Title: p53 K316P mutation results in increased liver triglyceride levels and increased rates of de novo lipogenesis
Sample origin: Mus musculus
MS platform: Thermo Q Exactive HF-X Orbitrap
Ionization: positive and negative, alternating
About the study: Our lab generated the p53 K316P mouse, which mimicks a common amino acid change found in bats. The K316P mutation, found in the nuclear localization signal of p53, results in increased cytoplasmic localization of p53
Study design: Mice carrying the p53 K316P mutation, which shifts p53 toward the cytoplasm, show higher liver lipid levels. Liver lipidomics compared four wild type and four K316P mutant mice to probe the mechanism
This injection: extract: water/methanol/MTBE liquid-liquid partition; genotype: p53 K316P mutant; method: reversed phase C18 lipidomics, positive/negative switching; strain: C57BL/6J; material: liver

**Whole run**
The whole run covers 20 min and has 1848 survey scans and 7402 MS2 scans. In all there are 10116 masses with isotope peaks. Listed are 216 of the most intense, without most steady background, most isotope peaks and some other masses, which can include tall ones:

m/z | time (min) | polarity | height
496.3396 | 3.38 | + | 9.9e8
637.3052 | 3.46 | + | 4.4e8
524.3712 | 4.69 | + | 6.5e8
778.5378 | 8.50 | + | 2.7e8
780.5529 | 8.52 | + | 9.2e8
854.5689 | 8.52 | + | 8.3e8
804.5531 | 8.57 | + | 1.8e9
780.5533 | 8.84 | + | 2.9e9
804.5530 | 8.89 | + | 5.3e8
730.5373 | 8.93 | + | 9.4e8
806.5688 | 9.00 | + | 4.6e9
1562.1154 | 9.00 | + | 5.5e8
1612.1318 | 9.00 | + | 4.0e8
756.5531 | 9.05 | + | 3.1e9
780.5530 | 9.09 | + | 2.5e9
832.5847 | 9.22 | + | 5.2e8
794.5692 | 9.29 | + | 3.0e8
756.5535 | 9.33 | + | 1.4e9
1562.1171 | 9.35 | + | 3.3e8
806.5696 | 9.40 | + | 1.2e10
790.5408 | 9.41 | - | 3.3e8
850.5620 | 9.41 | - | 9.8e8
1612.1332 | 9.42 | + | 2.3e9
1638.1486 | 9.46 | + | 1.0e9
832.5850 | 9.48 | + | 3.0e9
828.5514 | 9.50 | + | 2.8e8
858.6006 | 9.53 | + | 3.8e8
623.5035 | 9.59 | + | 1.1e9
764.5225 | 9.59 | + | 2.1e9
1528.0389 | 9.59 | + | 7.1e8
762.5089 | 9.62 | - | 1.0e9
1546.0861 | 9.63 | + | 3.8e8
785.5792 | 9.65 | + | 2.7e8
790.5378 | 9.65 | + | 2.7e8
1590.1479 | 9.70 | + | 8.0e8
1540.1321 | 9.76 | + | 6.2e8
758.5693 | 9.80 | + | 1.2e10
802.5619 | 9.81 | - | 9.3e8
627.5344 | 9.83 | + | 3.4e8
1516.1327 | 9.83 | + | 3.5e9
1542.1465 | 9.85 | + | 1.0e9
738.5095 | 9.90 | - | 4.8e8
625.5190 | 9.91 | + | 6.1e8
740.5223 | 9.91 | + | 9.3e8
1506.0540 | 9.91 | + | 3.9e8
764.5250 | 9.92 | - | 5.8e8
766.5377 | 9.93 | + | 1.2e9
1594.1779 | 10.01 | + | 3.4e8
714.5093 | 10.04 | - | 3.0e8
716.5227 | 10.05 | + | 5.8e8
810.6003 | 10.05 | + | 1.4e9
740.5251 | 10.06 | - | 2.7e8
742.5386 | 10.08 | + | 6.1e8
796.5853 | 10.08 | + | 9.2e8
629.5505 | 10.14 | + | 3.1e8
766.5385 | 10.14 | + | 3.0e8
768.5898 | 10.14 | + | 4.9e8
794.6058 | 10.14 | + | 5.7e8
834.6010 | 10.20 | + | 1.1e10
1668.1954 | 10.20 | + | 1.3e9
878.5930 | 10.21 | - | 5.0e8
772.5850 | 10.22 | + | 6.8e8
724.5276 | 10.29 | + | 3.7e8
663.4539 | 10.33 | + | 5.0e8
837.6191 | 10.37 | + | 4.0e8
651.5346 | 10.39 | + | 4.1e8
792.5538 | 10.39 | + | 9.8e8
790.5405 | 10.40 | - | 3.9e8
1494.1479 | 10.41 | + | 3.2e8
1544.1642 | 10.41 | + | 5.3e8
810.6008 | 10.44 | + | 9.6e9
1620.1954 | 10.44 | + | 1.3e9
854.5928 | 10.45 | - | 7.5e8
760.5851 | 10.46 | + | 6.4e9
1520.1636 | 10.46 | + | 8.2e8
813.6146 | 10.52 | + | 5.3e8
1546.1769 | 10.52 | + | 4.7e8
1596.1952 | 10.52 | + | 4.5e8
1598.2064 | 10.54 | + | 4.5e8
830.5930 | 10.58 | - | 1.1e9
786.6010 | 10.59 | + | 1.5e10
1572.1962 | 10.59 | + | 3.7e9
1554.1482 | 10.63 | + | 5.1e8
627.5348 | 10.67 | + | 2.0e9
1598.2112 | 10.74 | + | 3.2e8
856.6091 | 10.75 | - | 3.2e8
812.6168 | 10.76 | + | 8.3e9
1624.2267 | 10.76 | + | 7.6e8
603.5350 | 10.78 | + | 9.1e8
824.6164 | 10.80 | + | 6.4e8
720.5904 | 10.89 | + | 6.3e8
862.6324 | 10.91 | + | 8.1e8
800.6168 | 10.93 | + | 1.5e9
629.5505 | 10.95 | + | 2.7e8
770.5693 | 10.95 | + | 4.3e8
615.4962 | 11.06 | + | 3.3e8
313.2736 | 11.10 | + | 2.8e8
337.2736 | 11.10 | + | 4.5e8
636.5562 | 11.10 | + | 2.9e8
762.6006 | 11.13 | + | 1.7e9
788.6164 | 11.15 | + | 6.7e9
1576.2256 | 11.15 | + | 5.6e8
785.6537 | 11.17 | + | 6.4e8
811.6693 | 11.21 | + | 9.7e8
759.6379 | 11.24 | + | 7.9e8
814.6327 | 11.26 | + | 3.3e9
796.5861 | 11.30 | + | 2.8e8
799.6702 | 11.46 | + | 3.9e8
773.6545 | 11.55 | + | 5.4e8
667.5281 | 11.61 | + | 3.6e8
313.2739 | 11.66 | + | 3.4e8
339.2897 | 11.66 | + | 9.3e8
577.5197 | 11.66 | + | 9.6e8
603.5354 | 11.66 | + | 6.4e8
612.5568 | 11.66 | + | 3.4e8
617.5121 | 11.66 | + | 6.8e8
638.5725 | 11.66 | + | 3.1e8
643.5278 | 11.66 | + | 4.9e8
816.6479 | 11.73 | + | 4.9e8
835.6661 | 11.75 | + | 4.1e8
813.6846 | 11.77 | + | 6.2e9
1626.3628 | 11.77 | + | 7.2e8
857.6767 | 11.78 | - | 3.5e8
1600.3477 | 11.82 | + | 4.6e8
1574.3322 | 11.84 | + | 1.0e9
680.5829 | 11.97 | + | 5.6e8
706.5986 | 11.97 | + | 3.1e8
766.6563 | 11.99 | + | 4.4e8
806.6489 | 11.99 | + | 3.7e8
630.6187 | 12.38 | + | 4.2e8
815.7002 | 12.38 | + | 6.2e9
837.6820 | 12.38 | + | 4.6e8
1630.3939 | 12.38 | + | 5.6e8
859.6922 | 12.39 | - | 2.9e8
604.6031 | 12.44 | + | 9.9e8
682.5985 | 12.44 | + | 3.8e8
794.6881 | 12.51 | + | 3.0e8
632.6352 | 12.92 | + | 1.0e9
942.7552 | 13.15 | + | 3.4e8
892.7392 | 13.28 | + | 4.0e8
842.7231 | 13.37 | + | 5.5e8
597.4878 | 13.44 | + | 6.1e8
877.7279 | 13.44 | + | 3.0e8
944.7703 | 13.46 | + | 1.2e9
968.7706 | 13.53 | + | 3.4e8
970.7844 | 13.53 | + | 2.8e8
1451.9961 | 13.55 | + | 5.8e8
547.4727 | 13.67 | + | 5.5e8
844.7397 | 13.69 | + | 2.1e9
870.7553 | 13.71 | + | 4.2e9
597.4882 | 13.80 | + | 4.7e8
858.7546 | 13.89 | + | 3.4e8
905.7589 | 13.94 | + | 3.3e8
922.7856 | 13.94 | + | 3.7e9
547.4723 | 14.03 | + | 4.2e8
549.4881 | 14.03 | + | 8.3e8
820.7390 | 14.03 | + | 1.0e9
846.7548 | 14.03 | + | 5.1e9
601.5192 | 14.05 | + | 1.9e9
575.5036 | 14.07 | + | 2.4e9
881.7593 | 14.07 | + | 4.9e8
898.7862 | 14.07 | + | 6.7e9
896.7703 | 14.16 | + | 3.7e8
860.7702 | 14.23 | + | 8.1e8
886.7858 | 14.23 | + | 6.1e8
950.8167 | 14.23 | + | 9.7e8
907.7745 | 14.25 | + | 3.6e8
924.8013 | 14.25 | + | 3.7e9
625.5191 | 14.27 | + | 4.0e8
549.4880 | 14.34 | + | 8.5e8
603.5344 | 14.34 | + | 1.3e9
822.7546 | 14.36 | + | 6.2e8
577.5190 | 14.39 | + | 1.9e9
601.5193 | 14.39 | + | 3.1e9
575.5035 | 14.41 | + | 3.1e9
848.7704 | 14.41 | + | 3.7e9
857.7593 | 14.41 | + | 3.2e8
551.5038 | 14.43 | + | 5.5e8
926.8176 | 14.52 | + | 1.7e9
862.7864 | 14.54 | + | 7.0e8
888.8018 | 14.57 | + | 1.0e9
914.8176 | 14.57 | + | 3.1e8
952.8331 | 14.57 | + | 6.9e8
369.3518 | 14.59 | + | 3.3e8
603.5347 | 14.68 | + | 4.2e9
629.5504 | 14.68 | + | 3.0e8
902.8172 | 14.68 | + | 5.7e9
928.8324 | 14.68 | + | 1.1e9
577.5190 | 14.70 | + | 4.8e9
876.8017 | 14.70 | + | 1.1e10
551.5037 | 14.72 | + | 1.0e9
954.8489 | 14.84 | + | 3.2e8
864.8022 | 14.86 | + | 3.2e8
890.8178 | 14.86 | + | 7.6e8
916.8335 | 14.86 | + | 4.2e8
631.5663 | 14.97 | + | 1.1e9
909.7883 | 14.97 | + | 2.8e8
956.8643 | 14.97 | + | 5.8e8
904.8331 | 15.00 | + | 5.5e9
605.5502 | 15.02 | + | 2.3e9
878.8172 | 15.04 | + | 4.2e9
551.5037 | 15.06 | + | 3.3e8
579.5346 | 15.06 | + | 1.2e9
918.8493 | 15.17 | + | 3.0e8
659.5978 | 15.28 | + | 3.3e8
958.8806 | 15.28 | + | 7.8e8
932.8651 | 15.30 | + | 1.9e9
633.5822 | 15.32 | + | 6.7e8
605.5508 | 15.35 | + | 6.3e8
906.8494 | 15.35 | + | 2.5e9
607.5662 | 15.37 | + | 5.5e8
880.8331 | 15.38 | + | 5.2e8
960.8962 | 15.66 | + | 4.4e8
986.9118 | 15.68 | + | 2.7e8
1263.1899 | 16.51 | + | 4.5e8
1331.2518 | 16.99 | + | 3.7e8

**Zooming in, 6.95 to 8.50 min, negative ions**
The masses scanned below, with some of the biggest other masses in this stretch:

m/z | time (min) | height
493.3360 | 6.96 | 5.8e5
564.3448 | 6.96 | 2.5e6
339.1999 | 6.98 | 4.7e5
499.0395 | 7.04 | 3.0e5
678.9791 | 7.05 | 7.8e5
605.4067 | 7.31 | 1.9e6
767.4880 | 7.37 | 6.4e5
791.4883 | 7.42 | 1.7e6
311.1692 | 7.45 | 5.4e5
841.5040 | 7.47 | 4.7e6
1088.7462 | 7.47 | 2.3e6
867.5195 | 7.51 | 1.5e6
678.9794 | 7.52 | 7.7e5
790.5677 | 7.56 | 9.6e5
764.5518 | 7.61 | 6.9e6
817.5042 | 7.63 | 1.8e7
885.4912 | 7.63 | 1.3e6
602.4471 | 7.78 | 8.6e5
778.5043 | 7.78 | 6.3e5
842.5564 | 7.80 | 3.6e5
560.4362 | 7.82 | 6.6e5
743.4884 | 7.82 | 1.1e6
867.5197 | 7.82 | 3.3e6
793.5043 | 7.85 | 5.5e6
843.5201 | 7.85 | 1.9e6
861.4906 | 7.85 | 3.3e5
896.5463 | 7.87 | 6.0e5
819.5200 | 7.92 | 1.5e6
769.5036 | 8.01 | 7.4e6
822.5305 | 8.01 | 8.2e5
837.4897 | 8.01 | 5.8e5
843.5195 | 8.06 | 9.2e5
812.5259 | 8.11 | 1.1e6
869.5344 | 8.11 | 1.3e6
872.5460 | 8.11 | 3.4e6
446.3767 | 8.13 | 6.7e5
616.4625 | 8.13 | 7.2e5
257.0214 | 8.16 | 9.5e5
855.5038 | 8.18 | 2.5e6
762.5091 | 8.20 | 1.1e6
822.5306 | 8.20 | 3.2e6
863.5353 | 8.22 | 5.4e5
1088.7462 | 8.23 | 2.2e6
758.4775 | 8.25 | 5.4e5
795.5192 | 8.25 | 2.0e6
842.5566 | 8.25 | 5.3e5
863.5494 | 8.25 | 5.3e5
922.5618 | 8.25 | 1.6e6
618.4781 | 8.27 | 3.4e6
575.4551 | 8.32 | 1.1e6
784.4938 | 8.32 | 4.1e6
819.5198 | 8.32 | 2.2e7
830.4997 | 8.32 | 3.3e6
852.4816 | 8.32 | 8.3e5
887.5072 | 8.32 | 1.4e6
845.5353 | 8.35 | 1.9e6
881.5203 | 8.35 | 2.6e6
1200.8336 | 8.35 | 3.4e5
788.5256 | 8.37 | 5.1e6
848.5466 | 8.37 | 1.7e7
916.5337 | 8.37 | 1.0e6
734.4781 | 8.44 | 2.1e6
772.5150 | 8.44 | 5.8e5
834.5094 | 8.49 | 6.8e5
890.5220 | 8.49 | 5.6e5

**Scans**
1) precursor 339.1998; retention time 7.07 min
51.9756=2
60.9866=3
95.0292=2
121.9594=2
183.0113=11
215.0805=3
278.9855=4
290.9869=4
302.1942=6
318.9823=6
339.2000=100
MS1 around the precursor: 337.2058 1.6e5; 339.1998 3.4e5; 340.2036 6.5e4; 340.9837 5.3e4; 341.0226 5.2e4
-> Tentative composition C19H31O3S-. This scan alone may not settle the call.

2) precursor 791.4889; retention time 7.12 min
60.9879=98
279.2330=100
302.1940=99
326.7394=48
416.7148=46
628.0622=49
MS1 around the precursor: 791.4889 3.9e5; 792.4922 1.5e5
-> Tentative composition C44H72O10P-. This scan alone may not settle the call. Some main peaks are unassigned, so the spectrum may be mixed.

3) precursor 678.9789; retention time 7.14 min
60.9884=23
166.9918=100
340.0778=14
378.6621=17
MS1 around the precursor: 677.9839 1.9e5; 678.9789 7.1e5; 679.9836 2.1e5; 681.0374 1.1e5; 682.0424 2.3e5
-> Reads as inorganic or metal-containing ion. This scan alone may not settle the call. (p = 0.78)

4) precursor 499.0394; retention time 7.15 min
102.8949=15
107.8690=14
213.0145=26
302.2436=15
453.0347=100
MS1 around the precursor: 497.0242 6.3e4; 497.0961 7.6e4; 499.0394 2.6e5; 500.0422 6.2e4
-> Neutral losses: CH2O2 to 453.0347. Ranked ion formulas (unconfirmed): C24H20BrO7- 0.09.

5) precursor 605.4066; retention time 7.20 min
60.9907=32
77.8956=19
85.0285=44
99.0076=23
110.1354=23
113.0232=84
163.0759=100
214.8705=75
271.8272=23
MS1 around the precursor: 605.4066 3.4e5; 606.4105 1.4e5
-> Tentative composition C35H57O8-.

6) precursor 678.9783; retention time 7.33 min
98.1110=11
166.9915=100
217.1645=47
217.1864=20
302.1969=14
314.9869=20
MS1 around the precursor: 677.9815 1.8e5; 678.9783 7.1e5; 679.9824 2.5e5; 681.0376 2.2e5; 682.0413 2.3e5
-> Reads as inorganic or metal-containing ion. This scan alone may not settle the call. (p = 0.78)

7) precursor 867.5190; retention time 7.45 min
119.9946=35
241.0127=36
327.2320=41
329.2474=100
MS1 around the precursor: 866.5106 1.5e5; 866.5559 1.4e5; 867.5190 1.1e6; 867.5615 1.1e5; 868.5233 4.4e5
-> Tentative composition C50H76O10P-. This scan alone may not settle the call.

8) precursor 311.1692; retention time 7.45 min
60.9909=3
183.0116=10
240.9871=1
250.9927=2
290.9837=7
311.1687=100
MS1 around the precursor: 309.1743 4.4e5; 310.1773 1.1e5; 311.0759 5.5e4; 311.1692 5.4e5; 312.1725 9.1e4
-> Ion formula C17H27O3S-; adduct and structure open. This scan alone may not settle the call.

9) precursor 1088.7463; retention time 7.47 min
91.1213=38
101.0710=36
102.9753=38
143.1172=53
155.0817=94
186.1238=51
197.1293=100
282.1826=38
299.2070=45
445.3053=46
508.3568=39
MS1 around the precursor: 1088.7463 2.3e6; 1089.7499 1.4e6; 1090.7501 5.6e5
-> Tentative composition C55H98N11O11-. (p = 0.59).
Possible structures for C55H99N11O11 [M-H]- (probability):
- 0.19 CCC1NC(=O)CN(C)C(=O)C(C(C)C)N(C)C(=O)C(CC(C)C)N(C)C(=O)C(CC(C)C)N(C)C(=O)C(C)NC(=O)C(C)NC(=O)C(CC(C)C)N(C)C(=O)C(C(C)C)NC(=O)C(CC(C)C)N(C)C(=O)CN(C)C1=O
- 0.81 something else
Assigned peaks:
- 155.0817 C5H9N5O-•
- 282.1826 C14H24N3O3-
- 508.3568 C31H46N3O3-

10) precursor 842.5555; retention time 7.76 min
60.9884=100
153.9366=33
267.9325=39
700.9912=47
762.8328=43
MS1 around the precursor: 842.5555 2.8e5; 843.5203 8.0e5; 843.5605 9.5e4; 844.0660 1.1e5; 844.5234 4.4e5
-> Tentative composition C45H81NO11P-. Some main peaks are unassigned, so the spectrum may be mixed.

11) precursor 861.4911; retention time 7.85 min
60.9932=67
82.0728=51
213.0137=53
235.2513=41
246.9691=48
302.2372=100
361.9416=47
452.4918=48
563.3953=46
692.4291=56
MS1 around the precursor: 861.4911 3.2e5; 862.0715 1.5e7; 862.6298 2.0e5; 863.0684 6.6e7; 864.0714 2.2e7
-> Tentative composition C45H75NaO12P-. This ion alone may not settle the call. The spectrum may be mixed.

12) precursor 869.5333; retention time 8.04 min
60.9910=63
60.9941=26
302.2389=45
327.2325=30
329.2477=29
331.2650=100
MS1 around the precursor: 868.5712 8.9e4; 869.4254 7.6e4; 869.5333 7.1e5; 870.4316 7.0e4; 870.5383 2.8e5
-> Ion formula C50H78O10P-; adduct and structure open. (p = 0.94). Class: Glycerophospholipids.
Assigned peaks:
- 60.9941 CHO3-
- 327.2325 C15H36O5P-
- 331.2650 C22H35O2-

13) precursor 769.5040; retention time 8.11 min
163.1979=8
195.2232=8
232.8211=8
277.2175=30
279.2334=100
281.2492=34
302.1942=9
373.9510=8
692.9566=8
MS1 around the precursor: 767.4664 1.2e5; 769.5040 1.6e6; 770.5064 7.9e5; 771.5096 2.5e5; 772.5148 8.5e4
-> Ion C42H74O10P-, likely [M-H]- of C42H75O10P; structure open. (p = 0.96). Class: Glycerophospholipids.
Assigned peaks:
- 277.2175 C18H29O2-
- 279.2334 C18H31O2-
- 281.2492 C18H33O2-

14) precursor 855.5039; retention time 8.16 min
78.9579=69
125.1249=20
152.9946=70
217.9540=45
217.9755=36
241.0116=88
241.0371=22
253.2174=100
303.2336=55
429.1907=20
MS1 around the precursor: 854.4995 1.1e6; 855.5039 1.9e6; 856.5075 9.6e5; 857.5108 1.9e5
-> Lipid: PI 16:1_20:4 (C45H77O13P, [M-H]-). Chain lengths come from the fragments; sn-positions and double-bond positions are open.
Assigned peaks:
- 241.0371 C10H9O7-
- 253.2174 C16H29O2-
- 303.2336 C20H31O2-
- 429.1907 C17H34O10P-

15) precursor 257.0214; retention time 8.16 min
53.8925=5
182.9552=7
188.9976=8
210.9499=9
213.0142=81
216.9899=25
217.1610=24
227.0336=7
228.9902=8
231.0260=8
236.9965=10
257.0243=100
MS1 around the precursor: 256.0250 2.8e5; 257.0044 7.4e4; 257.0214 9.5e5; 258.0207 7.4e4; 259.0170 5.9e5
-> Probably not a sample metabolite as such: nickel adduct ion, NiC6H16N2O3Cl-. This scan alone may not settle the call. (p = 0.71)

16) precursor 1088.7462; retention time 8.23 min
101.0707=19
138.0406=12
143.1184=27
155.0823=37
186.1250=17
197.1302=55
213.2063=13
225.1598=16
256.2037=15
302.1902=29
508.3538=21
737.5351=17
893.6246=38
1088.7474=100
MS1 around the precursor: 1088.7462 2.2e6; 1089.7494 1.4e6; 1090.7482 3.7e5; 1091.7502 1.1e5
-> Tentative composition C55H98N11O11-. This scan alone may not settle the call. (p = 0.70).
Possible structures for C55H99N11O11 [M-H]- (probability):
- 0.10 CCC1NC(=O)CN(C)C(=O)C(C(C)C)N(C)C(=O)C(CC(C)C)N(C)C(=O)C(CC(C)C)N(C)C(=O)C(C)NC(=O)C(C)NC(=O)C(CC(C)C)N(C)C(=O)C(C(C)C)NC(=O)C(CC(C)C)N(C)C(=O)CN(C)C1=O
- 0.90 something else
Assigned peaks:
- 138.0406 C3H8NO5-
- 155.0823 C7H11N2O2-
- 186.1250 C8H16N3O2-
- 197.1302 C10H17N2O2-
- 225.1598 C8H17N8-
- 256.2037 C13H26N3O2-
- 302.1902 C19H26O3-•
- 1088.7474 precursor

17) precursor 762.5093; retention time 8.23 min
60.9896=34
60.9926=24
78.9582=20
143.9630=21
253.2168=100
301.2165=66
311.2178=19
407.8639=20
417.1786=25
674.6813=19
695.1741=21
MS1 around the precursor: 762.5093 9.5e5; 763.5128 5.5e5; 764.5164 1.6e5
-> Tentative composition C43H73NO8P-.

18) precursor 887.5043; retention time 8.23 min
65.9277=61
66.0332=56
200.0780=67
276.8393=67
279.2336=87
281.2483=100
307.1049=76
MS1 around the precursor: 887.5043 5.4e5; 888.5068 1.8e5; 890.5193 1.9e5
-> Tentative composition C47H77NaO12P-.
Assigned peaks:
- 279.2336 C18H31O2-
- 281.2483 C16H34NaO2-
- 307.1049 C12H19O9-

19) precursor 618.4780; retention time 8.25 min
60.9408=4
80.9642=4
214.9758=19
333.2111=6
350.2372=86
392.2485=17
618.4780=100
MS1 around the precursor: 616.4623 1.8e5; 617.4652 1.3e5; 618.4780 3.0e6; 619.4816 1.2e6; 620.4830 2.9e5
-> Ion C34H68NO6S-, likely [M-H]- of C34H69NO6S; structure open. (p = 0.96). Class: Fatty Acyls.
Possible structures for C34H69NO6S [M-H]- (probability):
- 0.39 Sulfobacin A, CC(C)CCCCCCCCCCCC(O)CC(=O)NC(CS(=O)(=O)O)C(O)CCCCCCCCCCCC(C)C
- 0.61 something else
Assigned peaks:
- 333.2111 C17H33O4S-
- 350.2372 C17H36NO4S-
- 392.2485 C19H38NO5S-
- 618.4780 precursor

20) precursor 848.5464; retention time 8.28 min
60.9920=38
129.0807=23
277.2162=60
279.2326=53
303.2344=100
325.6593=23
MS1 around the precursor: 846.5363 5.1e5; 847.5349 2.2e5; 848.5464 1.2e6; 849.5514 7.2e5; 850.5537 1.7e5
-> Tentative composition C47H79NO10P-. This scan alone may not settle the call.

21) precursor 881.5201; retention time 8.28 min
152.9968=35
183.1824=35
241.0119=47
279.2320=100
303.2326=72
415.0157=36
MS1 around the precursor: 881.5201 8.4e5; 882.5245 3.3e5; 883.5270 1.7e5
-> Level 3: PI 18:2_20:4 | C47H79O13P | [M-H]-. Chain lengths come from the fragments; sn-positions and double-bond positions are open.
Assigned peaks:
- 152.9968 C3H6O5P-
- 241.0119 C6H10O8P-

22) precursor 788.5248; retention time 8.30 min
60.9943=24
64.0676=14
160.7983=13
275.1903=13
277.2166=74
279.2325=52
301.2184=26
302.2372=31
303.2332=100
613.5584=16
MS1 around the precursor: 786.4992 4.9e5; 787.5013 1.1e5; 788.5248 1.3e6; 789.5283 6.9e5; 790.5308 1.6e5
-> Tentative composition C45H75NO8P-. This scan alone may not settle the call.

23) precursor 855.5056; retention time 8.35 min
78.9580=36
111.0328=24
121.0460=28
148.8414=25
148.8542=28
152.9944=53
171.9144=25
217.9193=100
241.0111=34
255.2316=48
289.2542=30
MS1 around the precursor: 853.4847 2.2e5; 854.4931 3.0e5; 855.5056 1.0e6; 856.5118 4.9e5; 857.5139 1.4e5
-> Tentative composition C45H76O13P-. This scan alone may not settle the call. Some main peaks are unassigned, so the spectrum may be mixed.

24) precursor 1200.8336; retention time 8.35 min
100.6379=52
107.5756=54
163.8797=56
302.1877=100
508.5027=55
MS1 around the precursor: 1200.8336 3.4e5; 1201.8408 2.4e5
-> Tentatively CC=CCC(C)C(O)C1C(=O)NC(CC)C(=O)N(C)CC(=O)N(C)C(C(C)CC)C(=O)NC(C(C)C)C(=O)N(C)C(CC(C)C)C(=O)NC(C)C(=O)NC(C)C(=O)N(C)C(CC(C)C)C(=O)N(C)C(CC(C)C)C(=O)N(C)C(C(C)C)C(=O)N1C or a related isomer (C62H111N11O12, [M-H]-). Some main peaks are unassigned, so the spectrum may be mixed.

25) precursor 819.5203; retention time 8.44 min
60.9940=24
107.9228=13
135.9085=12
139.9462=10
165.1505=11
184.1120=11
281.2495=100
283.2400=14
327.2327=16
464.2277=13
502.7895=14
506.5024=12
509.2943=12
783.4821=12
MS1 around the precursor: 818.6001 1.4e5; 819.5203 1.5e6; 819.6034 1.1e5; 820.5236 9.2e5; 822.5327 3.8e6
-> Ion formula C46H76O10P-; adduct and structure open. (p = 1.00). Class: Glycerophospholipids.
Assigned peaks:
- 60.9940 CHO3-
- 281.2495 C18H33O2-
- 327.2327 C15H36O5P-
- 509.2943 C31H41O6-

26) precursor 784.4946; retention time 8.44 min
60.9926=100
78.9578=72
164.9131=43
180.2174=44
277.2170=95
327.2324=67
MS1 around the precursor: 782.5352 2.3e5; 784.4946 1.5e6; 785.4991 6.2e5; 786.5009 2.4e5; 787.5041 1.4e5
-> Ion formula C45H71NO8P-; adduct and structure open. This scan alone may not settle the call.

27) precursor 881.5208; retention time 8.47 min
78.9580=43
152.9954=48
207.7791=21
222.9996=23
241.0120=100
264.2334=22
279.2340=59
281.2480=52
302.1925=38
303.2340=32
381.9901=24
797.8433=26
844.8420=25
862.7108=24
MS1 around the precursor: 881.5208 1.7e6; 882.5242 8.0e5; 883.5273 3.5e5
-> Fragments are those of a phosphatidylinositol. Mass fits PI 18:2_20:4, C47H79O13P, as [M-H]-. Chain lengths come from the fragments; sn-positions and double-bond positions are open.
Assigned peaks:
- 241.0120 C6H10O8P-
- 279.2340 C18H31O2-
- 303.2340 C20H31O2-

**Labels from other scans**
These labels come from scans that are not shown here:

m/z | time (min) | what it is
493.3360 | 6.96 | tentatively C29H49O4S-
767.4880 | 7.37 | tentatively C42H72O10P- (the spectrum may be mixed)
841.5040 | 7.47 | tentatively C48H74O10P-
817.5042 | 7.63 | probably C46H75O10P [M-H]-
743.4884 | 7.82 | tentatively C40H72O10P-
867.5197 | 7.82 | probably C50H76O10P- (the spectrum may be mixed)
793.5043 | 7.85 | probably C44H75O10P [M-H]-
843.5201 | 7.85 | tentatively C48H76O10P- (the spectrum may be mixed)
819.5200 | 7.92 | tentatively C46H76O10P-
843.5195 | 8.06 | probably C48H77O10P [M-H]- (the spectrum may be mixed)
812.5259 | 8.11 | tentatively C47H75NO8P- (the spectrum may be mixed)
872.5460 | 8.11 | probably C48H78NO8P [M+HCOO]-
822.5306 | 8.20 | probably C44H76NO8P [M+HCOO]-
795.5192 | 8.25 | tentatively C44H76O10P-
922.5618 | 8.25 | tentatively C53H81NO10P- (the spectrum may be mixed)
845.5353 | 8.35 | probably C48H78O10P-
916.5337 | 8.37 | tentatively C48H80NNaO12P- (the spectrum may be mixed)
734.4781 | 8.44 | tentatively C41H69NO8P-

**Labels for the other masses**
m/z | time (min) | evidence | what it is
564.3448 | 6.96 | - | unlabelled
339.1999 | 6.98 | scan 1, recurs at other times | tentatively C19H31O3S- (perhaps background, or a peak's tail)
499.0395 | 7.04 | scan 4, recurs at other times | unlabelled (perhaps background, or a peak's tail)
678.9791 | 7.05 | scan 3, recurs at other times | probably an inorganic or metal-containing ion (perhaps background, or a peak's tail)
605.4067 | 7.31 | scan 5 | tentatively C35H57O8-
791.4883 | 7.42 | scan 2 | tentatively C44H72O10P- (the spectrum may be mixed)
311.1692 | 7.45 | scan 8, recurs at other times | probably C17H27O3S- (perhaps background, or a peak's tail)
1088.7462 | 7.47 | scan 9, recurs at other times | tentatively C55H98N11O11- (perhaps background, or a peak's tail)
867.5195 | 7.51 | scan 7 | tentatively C50H76O10P-
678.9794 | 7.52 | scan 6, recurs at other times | probably an inorganic or metal-containing ion (perhaps background, or a peak's tail)
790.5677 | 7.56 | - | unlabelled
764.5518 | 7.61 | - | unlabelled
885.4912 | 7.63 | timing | probably [M-H+HCOONa]- of the molecule that gives 817.5042 (C46H75O10P)
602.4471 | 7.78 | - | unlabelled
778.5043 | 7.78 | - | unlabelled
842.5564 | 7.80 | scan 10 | tentatively C45H81NO11P- (the spectrum may be mixed)
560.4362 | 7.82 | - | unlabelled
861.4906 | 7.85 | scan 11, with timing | probably [M-H+HCOONa]- of the molecule that gives 793.5043 (C44H75O10P)
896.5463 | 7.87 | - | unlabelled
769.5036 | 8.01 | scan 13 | probably C42H75O10P [M-H]-
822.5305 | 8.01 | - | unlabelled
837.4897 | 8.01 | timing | probably [M-H+HCOONa]- of the molecule that gives 769.5036 (C42H75O10P)
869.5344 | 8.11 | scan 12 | C50H78O10P-
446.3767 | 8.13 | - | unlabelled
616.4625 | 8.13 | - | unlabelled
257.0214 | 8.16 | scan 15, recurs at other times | probably a nickel adduct ion (perhaps background, or a peak's tail)
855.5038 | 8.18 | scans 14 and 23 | PI 16:1_20:4, C45H77O13P [M-H]-
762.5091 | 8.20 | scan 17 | tentatively C43H73NO8P-
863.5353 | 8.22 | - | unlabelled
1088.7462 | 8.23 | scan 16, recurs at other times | tentatively C55H98N11O11- (perhaps background, or a peak's tail)
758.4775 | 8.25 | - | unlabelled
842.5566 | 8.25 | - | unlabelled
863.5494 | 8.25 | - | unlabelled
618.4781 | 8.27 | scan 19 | probably C34H69NO6S [M-H]-
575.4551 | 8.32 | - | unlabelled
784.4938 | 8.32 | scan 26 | probably C45H71NO8P-, which with 830.4997 and 852.4816 fits [M-H]- of C45H72NO8P
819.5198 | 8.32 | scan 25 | C46H76O10P-
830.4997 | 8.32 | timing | probably [M+HCOO]- of the molecule that gives 784.4938 (C45H72NO8P)
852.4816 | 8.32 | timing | probably [M-H+HCOONa]- of the molecule that gives 784.4938 (C45H72NO8P)
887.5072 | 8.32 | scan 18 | tentatively C47H77NaO12P-
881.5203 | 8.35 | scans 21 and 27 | PI 18:2_20:4, C47H79O13P [M-H]-
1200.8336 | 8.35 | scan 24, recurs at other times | tentatively CC=CCC(C)C(O)C1C(=O)NC(CC)C(=O)N(C)CC(=O)N(C)C(C(C)CC)C(=O)NC(C(C)C)C(=O)N(C)C(CC(C)C)C(=O)NC(C)C(=O)NC(C)C(=O)N(C)C(CC(C)C)C(=O)N(C)C(CC(C)C)C(=O)N(C)C(C(C)C)C(=O)N1C or an isomer, C62H111N11O12 [M-H]- (the spectrum may be mixed) (perhaps background, or a peak's tail)
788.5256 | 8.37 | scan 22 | tentatively C45H75NO8P-
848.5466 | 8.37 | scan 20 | tentatively C47H79NO10P-
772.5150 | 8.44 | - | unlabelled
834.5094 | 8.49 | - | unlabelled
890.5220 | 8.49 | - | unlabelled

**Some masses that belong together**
- At 7.63 min, 2 masses probably come from one molecule, C46H75O10P: 817.5042 [M-H]- and 885.4912 [M-H+HCOONa]-.
- At 7.85 min, 2 masses probably come from one molecule, C44H75O10P: 793.5043 [M-H]- and 861.4906 [M-H+HCOONa]-.
- At 8.01 min, 2 masses probably come from one molecule, C42H75O10P: 769.5036 [M-H]- and 837.4897 [M-H+HCOONa]-.
- At 8.32 min, 3 masses probably come from one molecule, C45H72NO8P: 784.4938 [M-H]-, 830.4997 [M+HCOO]- and 852.4816 [M-H+HCOONa]-.